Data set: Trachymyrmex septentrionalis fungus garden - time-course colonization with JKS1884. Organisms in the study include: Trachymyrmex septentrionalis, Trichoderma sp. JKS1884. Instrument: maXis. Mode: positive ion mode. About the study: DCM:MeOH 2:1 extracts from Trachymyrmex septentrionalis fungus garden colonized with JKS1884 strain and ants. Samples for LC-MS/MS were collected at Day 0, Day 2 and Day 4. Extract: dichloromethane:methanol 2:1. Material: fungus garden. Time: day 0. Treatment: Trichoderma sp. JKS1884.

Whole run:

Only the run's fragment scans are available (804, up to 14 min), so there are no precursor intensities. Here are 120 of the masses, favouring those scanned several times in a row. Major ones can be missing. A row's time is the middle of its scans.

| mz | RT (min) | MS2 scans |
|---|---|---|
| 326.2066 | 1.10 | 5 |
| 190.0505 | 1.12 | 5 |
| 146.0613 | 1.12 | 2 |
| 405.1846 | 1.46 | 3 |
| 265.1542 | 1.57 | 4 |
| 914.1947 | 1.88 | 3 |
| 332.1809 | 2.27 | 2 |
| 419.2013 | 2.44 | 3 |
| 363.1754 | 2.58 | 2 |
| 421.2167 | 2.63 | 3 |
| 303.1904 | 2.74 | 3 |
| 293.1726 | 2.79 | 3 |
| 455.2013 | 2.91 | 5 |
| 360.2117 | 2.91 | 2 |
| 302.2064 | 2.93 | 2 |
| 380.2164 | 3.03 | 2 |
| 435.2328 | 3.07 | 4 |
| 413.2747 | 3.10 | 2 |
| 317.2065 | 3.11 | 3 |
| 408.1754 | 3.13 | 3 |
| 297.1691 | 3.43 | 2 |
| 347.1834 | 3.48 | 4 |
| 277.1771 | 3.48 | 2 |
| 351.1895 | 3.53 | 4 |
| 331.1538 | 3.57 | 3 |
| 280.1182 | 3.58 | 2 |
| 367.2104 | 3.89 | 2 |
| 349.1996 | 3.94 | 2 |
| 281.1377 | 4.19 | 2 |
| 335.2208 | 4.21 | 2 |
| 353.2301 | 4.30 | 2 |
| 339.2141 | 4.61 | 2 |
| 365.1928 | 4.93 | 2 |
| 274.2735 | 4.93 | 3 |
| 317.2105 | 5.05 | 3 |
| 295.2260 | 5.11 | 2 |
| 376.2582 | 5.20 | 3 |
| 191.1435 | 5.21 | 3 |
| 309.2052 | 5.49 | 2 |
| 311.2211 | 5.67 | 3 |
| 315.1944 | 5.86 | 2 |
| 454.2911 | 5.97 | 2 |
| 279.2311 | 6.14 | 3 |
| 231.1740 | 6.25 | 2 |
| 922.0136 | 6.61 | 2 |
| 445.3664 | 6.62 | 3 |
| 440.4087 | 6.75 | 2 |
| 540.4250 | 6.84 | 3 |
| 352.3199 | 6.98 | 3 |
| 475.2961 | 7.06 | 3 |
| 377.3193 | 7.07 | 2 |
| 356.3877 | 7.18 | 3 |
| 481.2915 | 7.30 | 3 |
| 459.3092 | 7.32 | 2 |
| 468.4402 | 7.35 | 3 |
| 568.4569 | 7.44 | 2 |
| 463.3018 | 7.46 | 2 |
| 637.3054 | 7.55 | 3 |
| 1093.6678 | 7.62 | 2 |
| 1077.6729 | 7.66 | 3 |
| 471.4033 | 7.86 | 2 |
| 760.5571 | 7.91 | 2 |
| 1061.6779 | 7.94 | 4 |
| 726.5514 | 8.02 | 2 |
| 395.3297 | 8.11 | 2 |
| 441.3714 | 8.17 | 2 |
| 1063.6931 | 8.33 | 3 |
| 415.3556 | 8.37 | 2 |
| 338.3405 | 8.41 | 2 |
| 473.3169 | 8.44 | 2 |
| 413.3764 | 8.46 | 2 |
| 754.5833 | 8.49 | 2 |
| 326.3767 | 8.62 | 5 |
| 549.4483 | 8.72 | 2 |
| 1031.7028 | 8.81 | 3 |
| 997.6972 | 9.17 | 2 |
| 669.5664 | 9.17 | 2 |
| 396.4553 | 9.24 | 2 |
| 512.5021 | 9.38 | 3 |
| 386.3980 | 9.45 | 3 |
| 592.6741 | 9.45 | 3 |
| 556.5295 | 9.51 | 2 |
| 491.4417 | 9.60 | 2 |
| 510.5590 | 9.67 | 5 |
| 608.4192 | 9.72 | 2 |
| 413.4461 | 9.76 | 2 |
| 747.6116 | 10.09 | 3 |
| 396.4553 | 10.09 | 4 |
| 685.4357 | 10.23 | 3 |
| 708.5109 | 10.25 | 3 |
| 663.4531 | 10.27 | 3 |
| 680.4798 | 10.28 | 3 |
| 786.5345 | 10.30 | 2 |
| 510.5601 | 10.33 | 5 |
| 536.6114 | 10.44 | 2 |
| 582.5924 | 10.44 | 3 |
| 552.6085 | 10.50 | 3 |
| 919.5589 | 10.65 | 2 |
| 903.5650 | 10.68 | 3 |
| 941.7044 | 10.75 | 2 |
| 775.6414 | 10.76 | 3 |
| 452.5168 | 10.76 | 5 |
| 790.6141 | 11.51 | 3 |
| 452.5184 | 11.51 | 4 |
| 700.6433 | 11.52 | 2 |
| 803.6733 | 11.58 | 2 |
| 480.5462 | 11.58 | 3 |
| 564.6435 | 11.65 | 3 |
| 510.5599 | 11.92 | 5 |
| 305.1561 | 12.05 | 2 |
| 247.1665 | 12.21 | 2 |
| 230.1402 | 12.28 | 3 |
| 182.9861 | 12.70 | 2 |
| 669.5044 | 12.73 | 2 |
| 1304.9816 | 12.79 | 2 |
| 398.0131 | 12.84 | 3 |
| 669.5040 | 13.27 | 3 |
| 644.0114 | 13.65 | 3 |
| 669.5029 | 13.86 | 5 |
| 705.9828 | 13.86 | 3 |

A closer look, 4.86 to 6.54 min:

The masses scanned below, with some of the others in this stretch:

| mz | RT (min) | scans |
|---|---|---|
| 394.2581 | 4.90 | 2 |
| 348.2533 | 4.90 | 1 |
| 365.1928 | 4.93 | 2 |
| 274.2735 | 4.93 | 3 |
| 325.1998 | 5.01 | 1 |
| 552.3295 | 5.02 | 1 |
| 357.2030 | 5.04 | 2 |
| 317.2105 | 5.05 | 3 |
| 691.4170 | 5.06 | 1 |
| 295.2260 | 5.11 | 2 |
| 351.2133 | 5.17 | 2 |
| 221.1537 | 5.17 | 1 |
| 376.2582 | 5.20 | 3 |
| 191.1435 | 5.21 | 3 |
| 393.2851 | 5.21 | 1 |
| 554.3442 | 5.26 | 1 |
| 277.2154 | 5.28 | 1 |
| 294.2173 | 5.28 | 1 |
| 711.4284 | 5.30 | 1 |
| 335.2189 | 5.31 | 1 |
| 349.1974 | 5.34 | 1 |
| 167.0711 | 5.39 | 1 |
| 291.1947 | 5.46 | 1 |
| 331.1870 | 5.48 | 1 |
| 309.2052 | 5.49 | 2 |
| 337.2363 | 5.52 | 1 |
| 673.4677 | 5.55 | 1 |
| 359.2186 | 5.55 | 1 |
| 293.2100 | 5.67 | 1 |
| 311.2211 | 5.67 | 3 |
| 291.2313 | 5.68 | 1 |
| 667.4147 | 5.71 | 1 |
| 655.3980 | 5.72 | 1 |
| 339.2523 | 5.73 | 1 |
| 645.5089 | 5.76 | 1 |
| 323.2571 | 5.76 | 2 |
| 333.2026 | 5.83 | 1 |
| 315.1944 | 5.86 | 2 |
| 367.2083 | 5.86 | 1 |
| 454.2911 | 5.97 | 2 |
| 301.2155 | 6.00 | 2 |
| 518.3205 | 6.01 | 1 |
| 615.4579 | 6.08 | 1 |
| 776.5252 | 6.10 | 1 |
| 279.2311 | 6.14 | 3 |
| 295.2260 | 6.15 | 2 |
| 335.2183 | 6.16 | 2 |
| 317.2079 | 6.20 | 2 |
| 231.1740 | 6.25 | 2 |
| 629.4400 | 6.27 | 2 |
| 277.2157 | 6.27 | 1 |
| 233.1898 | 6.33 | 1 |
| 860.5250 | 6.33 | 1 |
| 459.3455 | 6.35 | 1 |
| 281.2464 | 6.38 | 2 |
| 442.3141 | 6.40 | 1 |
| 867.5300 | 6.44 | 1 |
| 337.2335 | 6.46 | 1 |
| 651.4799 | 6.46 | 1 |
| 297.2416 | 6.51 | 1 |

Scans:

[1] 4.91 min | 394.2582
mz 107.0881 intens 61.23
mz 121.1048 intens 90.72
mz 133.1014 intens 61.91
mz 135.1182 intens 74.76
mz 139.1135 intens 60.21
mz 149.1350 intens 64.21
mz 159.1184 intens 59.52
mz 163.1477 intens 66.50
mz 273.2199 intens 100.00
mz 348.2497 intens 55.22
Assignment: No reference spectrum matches. No confident formula. Low-mass fragments fit 159.1184 C12H15+, 139.1135 C9H15O+, 135.1182 C10H15+, 133.1014 C10H13+.

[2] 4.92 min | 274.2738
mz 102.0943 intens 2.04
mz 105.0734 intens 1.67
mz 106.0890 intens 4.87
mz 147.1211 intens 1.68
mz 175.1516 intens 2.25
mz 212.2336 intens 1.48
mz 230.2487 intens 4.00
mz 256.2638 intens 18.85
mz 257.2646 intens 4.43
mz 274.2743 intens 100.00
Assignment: C16H36NO2+; most likely C16H35NO2 as [M+H]+. No structure assigned.
Possible structures (probability): Lauryldiethanolamine, CCCCCCCCCCCCN(CCO)CCO as [M+H]+: 0.08; Palmitic acid, CCCCCCCCCCCCCCCC(=O)O as [M+NH4]+: 0.05; none of these: 0.87
Assigned peaks: 230.2487 C14H32NO+ (loss of C2H4O); 256.2638 C16H34NO+ (loss of H2O); 274.2743 precursor

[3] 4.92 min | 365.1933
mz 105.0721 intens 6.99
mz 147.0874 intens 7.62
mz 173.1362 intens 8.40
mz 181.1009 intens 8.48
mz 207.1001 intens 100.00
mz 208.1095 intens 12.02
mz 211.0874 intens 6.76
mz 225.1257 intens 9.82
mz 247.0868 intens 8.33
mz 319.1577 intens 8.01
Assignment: Best ion formula, uncertain: C18H30NaO6+. This scan alone may not settle the call.
Assigned peaks: 207.1001 C10H16NaO3+ (loss of C8H14O3)

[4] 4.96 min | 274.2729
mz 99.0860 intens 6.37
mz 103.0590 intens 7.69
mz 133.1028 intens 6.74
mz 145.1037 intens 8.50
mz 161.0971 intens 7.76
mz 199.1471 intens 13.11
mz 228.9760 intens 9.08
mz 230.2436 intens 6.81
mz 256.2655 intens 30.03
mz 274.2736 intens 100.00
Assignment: Best ion formula, uncertain: C16H36NO2+.

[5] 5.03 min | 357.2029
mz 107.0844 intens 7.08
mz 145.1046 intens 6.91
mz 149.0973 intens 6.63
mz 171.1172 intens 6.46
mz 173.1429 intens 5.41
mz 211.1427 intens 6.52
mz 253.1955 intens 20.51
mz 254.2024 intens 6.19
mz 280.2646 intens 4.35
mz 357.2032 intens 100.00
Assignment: Best ion formula, uncertain: C20H30NaO4+.

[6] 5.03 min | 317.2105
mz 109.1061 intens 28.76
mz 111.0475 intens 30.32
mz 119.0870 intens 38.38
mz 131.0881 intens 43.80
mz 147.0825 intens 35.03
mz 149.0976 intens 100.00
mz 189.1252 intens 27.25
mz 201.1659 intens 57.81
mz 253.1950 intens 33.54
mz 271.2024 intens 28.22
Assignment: The ion is C20H29O3+.

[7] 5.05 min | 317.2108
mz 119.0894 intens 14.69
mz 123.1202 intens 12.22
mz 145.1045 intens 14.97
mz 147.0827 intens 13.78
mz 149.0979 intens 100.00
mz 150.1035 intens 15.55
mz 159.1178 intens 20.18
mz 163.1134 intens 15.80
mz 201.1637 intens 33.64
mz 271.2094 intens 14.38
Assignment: C20H29O3+; most likely C20H28O3 as [M+H]+. No structure assigned. This scan alone may not settle the call.
Possible structures for C20H28O3 [M+H]+ (probability): C=CC1(C)CC2CCC3C(C)(C(=O)O)CCCC3(C)C2=CC1=O: 0.24; C=C1C(=O)C23CCC4C(C)(C(=O)O)CCCC4(C)C2CCC1C3: 0.03; Spongia-13(16),14-dien-19-oic acid, CC1(C(=O)O)CCCC2(C)C1CCC1(C)c3cocc3CCC12: 0.03; none of these: 0.70
Assigned peaks: 149.0979 C10H13O+ (loss of C10H16O2); 159.1178 C12H15+ (loss of C8H14O3); 163.1134 C11H15O+ (loss of C9H14O2); 201.1637 C15H21+ (loss of C5H8O3)

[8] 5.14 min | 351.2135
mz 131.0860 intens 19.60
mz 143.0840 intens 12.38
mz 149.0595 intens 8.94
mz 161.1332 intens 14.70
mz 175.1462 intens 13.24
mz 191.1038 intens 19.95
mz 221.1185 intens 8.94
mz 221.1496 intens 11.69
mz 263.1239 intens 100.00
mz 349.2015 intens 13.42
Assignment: The ion is C18H32NaO5+. This scan alone may not settle the call.

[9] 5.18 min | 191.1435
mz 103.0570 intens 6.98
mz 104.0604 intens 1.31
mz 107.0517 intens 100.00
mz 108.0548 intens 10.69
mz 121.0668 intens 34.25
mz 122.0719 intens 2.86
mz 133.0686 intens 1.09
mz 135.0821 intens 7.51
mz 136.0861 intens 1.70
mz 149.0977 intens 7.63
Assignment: Best ion formula, uncertain: C13H19O+. This spectrum alone may not be enough to confirm it. Some main peaks are unassigned, so the spectrum may be mixed.

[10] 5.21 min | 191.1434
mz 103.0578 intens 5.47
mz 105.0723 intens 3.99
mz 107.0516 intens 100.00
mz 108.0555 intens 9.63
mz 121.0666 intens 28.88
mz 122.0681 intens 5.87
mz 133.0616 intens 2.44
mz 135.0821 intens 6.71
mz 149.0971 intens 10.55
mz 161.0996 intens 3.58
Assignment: Best ion formula, uncertain: C13H19O+. This spectrum alone may not be enough to confirm it. Some main peaks are unassigned, so the spectrum may be mixed.

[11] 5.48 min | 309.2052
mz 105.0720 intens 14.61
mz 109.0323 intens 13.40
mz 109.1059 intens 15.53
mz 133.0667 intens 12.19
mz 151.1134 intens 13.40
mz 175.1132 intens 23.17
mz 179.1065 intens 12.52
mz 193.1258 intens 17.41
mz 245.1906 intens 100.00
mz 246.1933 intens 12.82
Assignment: The ion is C18H29O4+. This scan alone may not settle the call.
Possible structures for C18H28O4 [M+H]+ (probability): CC(C)CC1C(=O)OC2OC3(C)CCC4C(C)CCC1C24O3: 0.17; CCCCC1C(=O)OC2OC3(C)CCC4C(C)CCC1C24O3: 0.14; 16-B1-PhytoP (LMFA02030004), CCC(O)C=CC1=C(CCCCCCCC(=O)O)C(=O)CC1: 0.04; none of these: 0.65
Assigned peaks: 151.1134 C10H15O+ (loss of C8H14O3); 175.1132 C12H15O+ (loss of C6H14O3); 179.1065 C11H15O2+ (loss of C7H14O2); 245.1906 C17H25O+ (loss of CH2O2 + H2O)

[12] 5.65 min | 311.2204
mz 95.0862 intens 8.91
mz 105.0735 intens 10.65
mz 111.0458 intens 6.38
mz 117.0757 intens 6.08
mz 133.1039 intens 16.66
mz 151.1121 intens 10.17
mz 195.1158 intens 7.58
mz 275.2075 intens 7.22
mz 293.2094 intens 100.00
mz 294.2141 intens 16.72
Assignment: C18H31O4+; most likely C18H30O4 as [M+H]+. No structure assigned.

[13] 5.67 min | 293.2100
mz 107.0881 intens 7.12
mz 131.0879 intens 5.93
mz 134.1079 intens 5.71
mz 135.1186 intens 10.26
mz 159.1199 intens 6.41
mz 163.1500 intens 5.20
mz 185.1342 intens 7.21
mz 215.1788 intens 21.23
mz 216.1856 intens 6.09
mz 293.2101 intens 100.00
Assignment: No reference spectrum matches. No confident formula.

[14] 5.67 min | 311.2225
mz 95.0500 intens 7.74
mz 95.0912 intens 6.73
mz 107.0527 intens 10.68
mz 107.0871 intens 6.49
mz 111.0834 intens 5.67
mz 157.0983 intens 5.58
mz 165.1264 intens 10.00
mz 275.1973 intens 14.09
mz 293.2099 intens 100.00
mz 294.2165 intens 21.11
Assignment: C18H31O4+; most likely C18H30O4 as [M+H]+. No structure assigned.

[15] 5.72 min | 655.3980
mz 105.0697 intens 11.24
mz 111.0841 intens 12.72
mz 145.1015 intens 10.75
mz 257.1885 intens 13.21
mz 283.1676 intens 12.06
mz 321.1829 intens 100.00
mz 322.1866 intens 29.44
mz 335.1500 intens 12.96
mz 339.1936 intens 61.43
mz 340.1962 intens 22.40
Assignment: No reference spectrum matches. No confident formula. Low-mass fragments fit 145.1015 C11H13+.

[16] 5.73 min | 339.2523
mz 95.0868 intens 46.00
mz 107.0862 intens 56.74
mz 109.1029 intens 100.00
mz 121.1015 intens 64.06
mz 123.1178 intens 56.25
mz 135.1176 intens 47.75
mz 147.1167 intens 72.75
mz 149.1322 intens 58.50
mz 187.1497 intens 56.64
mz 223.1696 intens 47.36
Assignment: C20H35O4+; most likely C20H34O4 as [M+H]+. No structure assigned.
Possible structures for C20H34O4 [M+H]+ (probability): CC(CCC1C(C)CCC2C(C)(C(=O)O)CCCC12C)CC(=O)O (in silico): 0.08; C=C1CCC2C(C)(C(=O)O)CCCC2(C)C1CCC(CO)CCO: 0.03; none of these: 0.89
Assigned peaks: 95.0868 C7H11+; 107.0862 C8H11+; 121.1015 C9H13+; 123.1178 C9H15+; 135.1176 C10H15+; 147.1167 C11H15+ (loss of C9H20O4); 149.1322 C11H17+ (loss of C9H18O4); 223.1696 C14H23O2+ (loss of C6H12O2)

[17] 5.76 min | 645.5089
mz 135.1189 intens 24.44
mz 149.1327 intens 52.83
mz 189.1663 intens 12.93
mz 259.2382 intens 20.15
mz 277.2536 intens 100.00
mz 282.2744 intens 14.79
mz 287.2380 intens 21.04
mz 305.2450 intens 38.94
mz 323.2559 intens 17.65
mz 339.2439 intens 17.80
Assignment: Best ion formula, uncertain: C40H69O6+. This ion alone may not settle the call.
Assigned peaks: 149.1327 C11H17+; 277.2536 C19H33O+; 287.2380 C20H31O+

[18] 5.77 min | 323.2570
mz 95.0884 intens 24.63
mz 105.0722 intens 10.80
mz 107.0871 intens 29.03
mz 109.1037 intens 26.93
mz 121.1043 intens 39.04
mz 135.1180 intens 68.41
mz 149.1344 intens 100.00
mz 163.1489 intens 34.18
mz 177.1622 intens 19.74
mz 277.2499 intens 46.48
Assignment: The ion is C20H35O3+. This scan alone may not settle the call.

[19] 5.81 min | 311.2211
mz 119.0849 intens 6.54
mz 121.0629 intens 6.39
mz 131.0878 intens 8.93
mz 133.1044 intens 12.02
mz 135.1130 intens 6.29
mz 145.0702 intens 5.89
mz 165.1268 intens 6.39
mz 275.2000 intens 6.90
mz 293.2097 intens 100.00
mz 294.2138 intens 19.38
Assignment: The ion is C18H31O4+. This scan alone may not settle the call.

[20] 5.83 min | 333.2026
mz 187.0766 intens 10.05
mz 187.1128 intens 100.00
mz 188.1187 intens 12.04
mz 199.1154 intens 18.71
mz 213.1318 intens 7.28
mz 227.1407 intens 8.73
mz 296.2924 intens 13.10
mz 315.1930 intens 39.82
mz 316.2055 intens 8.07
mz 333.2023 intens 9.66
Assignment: The ion is C18H30NaO4+. This ion alone may not settle the call. Some main peaks are unassigned, so the spectrum may be mixed.

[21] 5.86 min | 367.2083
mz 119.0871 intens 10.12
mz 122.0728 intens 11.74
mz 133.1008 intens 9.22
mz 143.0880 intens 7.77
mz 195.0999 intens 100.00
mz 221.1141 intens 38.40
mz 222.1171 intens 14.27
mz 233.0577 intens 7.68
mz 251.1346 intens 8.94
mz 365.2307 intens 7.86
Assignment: Best ion formula, uncertain: C18H32NaO6+.
Assigned peaks: 119.0871 C9H11+; 122.0728 C8H10O+•; 133.1008 C10H13+; 195.0999 C9H16NaO3+ (loss of C9H16O3)

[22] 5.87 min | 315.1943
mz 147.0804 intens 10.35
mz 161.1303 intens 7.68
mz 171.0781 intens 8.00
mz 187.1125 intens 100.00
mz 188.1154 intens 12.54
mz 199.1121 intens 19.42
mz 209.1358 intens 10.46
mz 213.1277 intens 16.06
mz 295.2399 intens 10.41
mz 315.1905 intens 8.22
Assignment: Best ion formula, uncertain: C18H28NaO3+. This ion alone may not settle the call.
Assigned peaks: 147.0804 C10H11O+ (loss of C8H17NaO2); 171.0781 C10H12NaO+ (loss of C8H16O2); 187.1125 C13H15O+; 213.1277 C15H17O+

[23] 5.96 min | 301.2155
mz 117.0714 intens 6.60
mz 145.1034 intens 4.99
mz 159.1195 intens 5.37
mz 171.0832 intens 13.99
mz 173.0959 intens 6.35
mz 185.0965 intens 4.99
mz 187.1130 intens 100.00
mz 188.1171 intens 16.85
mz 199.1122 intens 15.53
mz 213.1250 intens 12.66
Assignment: C20H29O2+; most likely C20H28O2 as [M+H]+. No structure assigned.
Possible structures for C20H28O2 [M+H]+ (probability): 7-oxodehydroabietinol, CC(C)c1ccc2c(c1)C(=O)CC1C(C)(CO)CCCC21C: 0.24; none of these: 0.76
Assigned peaks: 117.0714 C9H9+ (loss of C11H20O2); 173.0959 C12H13O+ (loss of C8H16O); 185.0965 C13H13O+ (loss of C7H16O); 187.1130 C13H15O+ (loss of C7H14O); 199.1122 C14H15O+ (loss of C6H14O)

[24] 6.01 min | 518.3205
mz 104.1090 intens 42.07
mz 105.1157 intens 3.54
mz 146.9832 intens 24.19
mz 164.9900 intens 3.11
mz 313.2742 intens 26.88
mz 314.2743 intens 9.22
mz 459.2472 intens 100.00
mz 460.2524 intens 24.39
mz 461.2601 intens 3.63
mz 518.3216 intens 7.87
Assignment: The ion is C24H50NNaO7P+. This scan alone may not settle the call.

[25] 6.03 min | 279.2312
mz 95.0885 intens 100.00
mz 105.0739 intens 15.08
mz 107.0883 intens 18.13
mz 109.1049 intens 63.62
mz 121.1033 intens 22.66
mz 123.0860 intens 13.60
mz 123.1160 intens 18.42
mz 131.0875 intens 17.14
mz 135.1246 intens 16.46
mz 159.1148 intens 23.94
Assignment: The ion is C18H31O2+. Some main peaks are unassigned, so the spectrum may be mixed.

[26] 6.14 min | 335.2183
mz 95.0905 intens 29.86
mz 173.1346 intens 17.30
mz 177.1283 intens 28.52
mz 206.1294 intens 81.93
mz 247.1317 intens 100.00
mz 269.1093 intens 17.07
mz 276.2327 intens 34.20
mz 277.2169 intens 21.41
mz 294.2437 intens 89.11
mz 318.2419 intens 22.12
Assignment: Best ion formula, uncertain: C18H32NaO4+. This scan alone may not settle the call. Some main peaks are unassigned, so the spectrum may be mixed.

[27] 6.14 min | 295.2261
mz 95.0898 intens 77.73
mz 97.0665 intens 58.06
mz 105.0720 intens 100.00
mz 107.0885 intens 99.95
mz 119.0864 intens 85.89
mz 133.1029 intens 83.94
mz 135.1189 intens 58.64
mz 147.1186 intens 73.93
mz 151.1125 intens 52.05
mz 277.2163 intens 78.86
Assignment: Best ion formula, uncertain: C18H31O3+. Some main peaks are unassigned, so the spectrum may be mixed.

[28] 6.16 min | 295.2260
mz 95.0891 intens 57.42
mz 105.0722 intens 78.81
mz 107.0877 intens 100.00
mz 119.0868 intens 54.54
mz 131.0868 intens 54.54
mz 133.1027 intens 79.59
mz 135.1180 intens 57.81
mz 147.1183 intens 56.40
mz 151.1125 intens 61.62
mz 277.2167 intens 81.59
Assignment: Best ion formula, uncertain: C18H31O3+.
Assigned peaks: 119.0868 C9H11+ (loss of C9H20O3); 131.0868 C10H11+; 133.1027 C10H13+ (loss of C8H18O3); 135.1180 C10H15+ (loss of C8H16O3); 147.1183 C11H15+ (loss of C7H16O3); 151.1125 C10H15O+ (loss of C8H16O2); 277.2167 C18H29O2+ (loss of H2O)

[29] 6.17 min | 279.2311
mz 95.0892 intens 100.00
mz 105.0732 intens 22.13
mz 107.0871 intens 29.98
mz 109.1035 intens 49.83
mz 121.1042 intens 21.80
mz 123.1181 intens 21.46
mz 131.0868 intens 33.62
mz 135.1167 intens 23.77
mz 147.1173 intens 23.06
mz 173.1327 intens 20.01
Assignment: The ion is C18H31O2+. This scan alone may not settle the call. Some main peaks are unassigned, so the spectrum may be mixed.

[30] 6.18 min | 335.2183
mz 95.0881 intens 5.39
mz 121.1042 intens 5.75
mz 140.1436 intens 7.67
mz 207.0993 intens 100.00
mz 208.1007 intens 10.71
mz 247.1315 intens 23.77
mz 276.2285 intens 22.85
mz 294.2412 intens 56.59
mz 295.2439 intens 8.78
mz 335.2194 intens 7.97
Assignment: C18H32NaO4+; most likely C18H32O4 as [M+Na]+. No structure assigned.
Assigned peaks: 207.0993 C10H16NaO3+ (loss of C8H16O); 247.1315 C13H20NaO3+ (loss of C5H12O); 335.2194 precursor

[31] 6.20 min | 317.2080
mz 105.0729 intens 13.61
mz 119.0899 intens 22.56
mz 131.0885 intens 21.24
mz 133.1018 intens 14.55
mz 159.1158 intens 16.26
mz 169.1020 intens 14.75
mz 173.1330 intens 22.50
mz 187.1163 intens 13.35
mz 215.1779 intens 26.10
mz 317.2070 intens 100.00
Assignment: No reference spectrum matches. No confident formula. Low-mass fragments fit 133.1018 C10H13+.

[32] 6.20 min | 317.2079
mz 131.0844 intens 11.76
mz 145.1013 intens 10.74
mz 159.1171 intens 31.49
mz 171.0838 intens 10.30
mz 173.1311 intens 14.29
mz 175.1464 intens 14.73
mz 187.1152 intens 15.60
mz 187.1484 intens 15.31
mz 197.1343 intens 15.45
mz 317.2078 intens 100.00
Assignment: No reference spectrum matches. No confident formula.

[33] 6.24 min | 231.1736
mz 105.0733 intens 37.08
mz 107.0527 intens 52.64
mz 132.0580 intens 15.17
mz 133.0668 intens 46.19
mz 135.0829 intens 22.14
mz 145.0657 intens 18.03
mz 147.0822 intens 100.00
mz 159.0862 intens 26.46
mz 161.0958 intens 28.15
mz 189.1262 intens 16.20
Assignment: Best ion formula, uncertain: C16H23O+. This scan alone may not settle the call. Some main peaks are unassigned, so the spectrum may be mixed.

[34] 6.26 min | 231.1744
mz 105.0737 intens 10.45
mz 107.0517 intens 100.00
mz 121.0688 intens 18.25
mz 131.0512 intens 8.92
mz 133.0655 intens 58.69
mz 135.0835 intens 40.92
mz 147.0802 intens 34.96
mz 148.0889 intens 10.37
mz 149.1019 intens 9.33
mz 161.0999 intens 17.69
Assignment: Best ion formula, uncertain: C16H23O+. This scan alone may not settle the call. Some main peaks are unassigned, so the spectrum may be mixed.

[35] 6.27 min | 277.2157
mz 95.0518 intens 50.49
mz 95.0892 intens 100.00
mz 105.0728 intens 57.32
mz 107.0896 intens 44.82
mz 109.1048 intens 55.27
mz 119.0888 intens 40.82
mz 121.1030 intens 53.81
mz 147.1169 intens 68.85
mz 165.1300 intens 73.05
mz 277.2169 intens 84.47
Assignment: The ion is C18H29O2+. This scan alone may not settle the call. Some main peaks are unassigned, so the spectrum may be mixed.

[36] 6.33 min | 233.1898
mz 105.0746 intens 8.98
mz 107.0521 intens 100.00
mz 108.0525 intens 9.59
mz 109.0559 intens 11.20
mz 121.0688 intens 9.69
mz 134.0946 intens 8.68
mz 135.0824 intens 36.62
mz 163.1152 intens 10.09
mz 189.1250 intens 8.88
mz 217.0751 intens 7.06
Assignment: Best ion formula, uncertain: C16H25O+. This scan alone may not settle the call. Some main peaks are unassigned, so the spectrum may be mixed.

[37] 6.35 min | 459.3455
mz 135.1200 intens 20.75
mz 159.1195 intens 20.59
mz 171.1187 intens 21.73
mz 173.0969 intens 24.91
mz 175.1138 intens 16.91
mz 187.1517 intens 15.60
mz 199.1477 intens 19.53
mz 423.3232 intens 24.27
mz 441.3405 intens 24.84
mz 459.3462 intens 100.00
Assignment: The ion is C29H47O4+.

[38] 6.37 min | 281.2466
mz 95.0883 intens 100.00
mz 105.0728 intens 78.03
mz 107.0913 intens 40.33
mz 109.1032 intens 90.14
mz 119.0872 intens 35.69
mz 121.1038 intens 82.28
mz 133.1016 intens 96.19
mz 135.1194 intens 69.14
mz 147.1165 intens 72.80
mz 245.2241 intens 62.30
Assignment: The ion is C18H33O2+. This scan alone may not settle the call. Some main peaks are unassigned, so the spectrum may be mixed.

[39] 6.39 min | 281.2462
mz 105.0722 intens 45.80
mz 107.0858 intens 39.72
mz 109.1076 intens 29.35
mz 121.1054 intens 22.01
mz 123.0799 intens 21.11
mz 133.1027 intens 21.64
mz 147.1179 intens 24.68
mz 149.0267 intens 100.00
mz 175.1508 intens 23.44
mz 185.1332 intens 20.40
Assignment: Best ion formula, uncertain: C18H33O2+. Some main peaks are unassigned, so the spectrum may be mixed.

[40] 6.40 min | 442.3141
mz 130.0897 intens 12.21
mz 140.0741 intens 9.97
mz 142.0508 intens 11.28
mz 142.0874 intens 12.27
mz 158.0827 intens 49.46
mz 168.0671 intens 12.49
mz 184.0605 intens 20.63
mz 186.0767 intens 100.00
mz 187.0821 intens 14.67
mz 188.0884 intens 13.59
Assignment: Best ion formula, uncertain: C24H44NO6+. This scan alone may not settle the call.
Assigned peaks: 142.0508 C6H8NO3+; 142.0874 C7H12NO2+; 158.0827 C7H12NO3+; 168.0671 C8H10NO3+; 184.0605 C8H10NO4+; 186.0767 C8H12NO4+

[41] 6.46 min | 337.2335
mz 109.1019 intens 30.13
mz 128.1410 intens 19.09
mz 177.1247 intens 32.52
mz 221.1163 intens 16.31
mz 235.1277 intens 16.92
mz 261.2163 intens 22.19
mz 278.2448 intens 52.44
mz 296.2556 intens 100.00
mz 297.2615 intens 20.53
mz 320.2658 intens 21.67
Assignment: Best ion formula, uncertain: C18H34NaO4+. This scan alone may not settle the call. Some main peaks are unassigned, so the spectrum may be mixed.

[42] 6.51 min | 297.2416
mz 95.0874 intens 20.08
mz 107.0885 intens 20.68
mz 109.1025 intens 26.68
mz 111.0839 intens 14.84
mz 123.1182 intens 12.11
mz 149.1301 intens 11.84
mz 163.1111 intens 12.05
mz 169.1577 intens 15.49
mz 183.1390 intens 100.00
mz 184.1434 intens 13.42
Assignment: C18H33O3+; most likely C18H32O3 as [M+H]+. No structure assigned.
Assigned peaks: 109.1025 C8H13+ (loss of C10H20O3); 123.1182 C9H15+ (loss of C9H18O3); 183.1390 C11H19O2+ (loss of C7H14O)

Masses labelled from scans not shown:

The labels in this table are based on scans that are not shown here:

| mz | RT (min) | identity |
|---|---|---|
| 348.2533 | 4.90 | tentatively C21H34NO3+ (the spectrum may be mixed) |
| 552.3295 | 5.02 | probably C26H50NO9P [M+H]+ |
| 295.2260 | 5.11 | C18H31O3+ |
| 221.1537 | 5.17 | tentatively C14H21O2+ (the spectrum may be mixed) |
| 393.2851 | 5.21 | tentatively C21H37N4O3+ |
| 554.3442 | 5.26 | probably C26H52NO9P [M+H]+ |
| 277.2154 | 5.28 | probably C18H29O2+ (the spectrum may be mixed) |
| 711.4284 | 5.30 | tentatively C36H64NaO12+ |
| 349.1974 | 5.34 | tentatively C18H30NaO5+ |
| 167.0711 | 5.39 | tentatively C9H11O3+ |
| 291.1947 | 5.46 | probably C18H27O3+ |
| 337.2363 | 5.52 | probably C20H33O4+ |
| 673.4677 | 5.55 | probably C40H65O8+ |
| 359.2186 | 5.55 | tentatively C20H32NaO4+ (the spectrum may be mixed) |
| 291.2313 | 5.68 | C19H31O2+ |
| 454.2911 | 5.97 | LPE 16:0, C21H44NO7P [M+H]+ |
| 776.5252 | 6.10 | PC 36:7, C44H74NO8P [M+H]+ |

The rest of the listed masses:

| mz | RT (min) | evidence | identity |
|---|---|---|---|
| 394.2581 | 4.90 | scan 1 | unknown |
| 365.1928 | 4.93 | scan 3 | tentatively C18H30NaO6+ |
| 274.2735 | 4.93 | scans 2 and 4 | probably C16H35NO2 [M+H]+ |
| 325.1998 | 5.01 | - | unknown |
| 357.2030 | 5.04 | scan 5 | tentatively C20H30NaO4+ |
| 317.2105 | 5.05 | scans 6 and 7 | probably C20H28O3 [M+H]+ |
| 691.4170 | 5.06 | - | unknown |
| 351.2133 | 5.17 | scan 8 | probably C18H32NaO5+ |
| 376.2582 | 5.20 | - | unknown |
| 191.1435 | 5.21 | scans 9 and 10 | tentatively C13H19O+ (the spectrum may be mixed) |
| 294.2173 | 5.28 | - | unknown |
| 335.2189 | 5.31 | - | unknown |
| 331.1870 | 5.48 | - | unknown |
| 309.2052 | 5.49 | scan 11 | probably C18H29O4+ |
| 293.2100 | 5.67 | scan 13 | unknown |
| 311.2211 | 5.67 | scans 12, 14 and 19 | probably C18H30O4 [M+H]+ |
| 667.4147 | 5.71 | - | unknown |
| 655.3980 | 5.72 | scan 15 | unknown |
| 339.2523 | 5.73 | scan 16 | probably C20H34O4 [M+H]+ |
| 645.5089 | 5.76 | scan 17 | tentatively C40H69O6+ |
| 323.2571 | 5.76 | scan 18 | probably C20H35O3+ |
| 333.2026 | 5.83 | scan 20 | probably C18H30NaO4+ (the spectrum may be mixed) |
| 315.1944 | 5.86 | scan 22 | tentatively C18H28NaO3+ |
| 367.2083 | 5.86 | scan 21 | tentatively C18H32NaO6+ |
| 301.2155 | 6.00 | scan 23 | probably C20H28O2 [M+H]+ |
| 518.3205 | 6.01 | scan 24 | probably C24H50NNaO7P+ |
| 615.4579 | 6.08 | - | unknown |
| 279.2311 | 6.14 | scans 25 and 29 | probably C18H31O2+ (the spectrum may be mixed) |
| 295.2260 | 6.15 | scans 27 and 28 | tentatively C18H31O3+ (the spectrum may be mixed) |
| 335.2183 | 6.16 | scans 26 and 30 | probably C18H32O4 [M+Na]+ |
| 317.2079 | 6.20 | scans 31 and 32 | unknown |
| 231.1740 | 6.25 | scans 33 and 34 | tentatively C16H23O+ (the spectrum may be mixed) |
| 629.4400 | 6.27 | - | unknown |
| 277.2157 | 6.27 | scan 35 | probably C18H29O2+ (the spectrum may be mixed) |
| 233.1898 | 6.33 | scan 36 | tentatively C16H25O+ (the spectrum may be mixed) |
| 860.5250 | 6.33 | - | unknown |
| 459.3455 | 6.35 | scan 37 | probably C29H47O4+ |
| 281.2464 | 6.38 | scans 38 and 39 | probably C18H33O2+ (the spectrum may be mixed) |
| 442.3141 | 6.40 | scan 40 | tentatively C24H44NO6+ |
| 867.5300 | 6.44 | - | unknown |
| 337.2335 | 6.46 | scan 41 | tentatively C18H34NaO4+ (the spectrum may be mixed) |
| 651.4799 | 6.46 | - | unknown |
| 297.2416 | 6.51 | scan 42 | probably C18H32O3 [M+H]+ |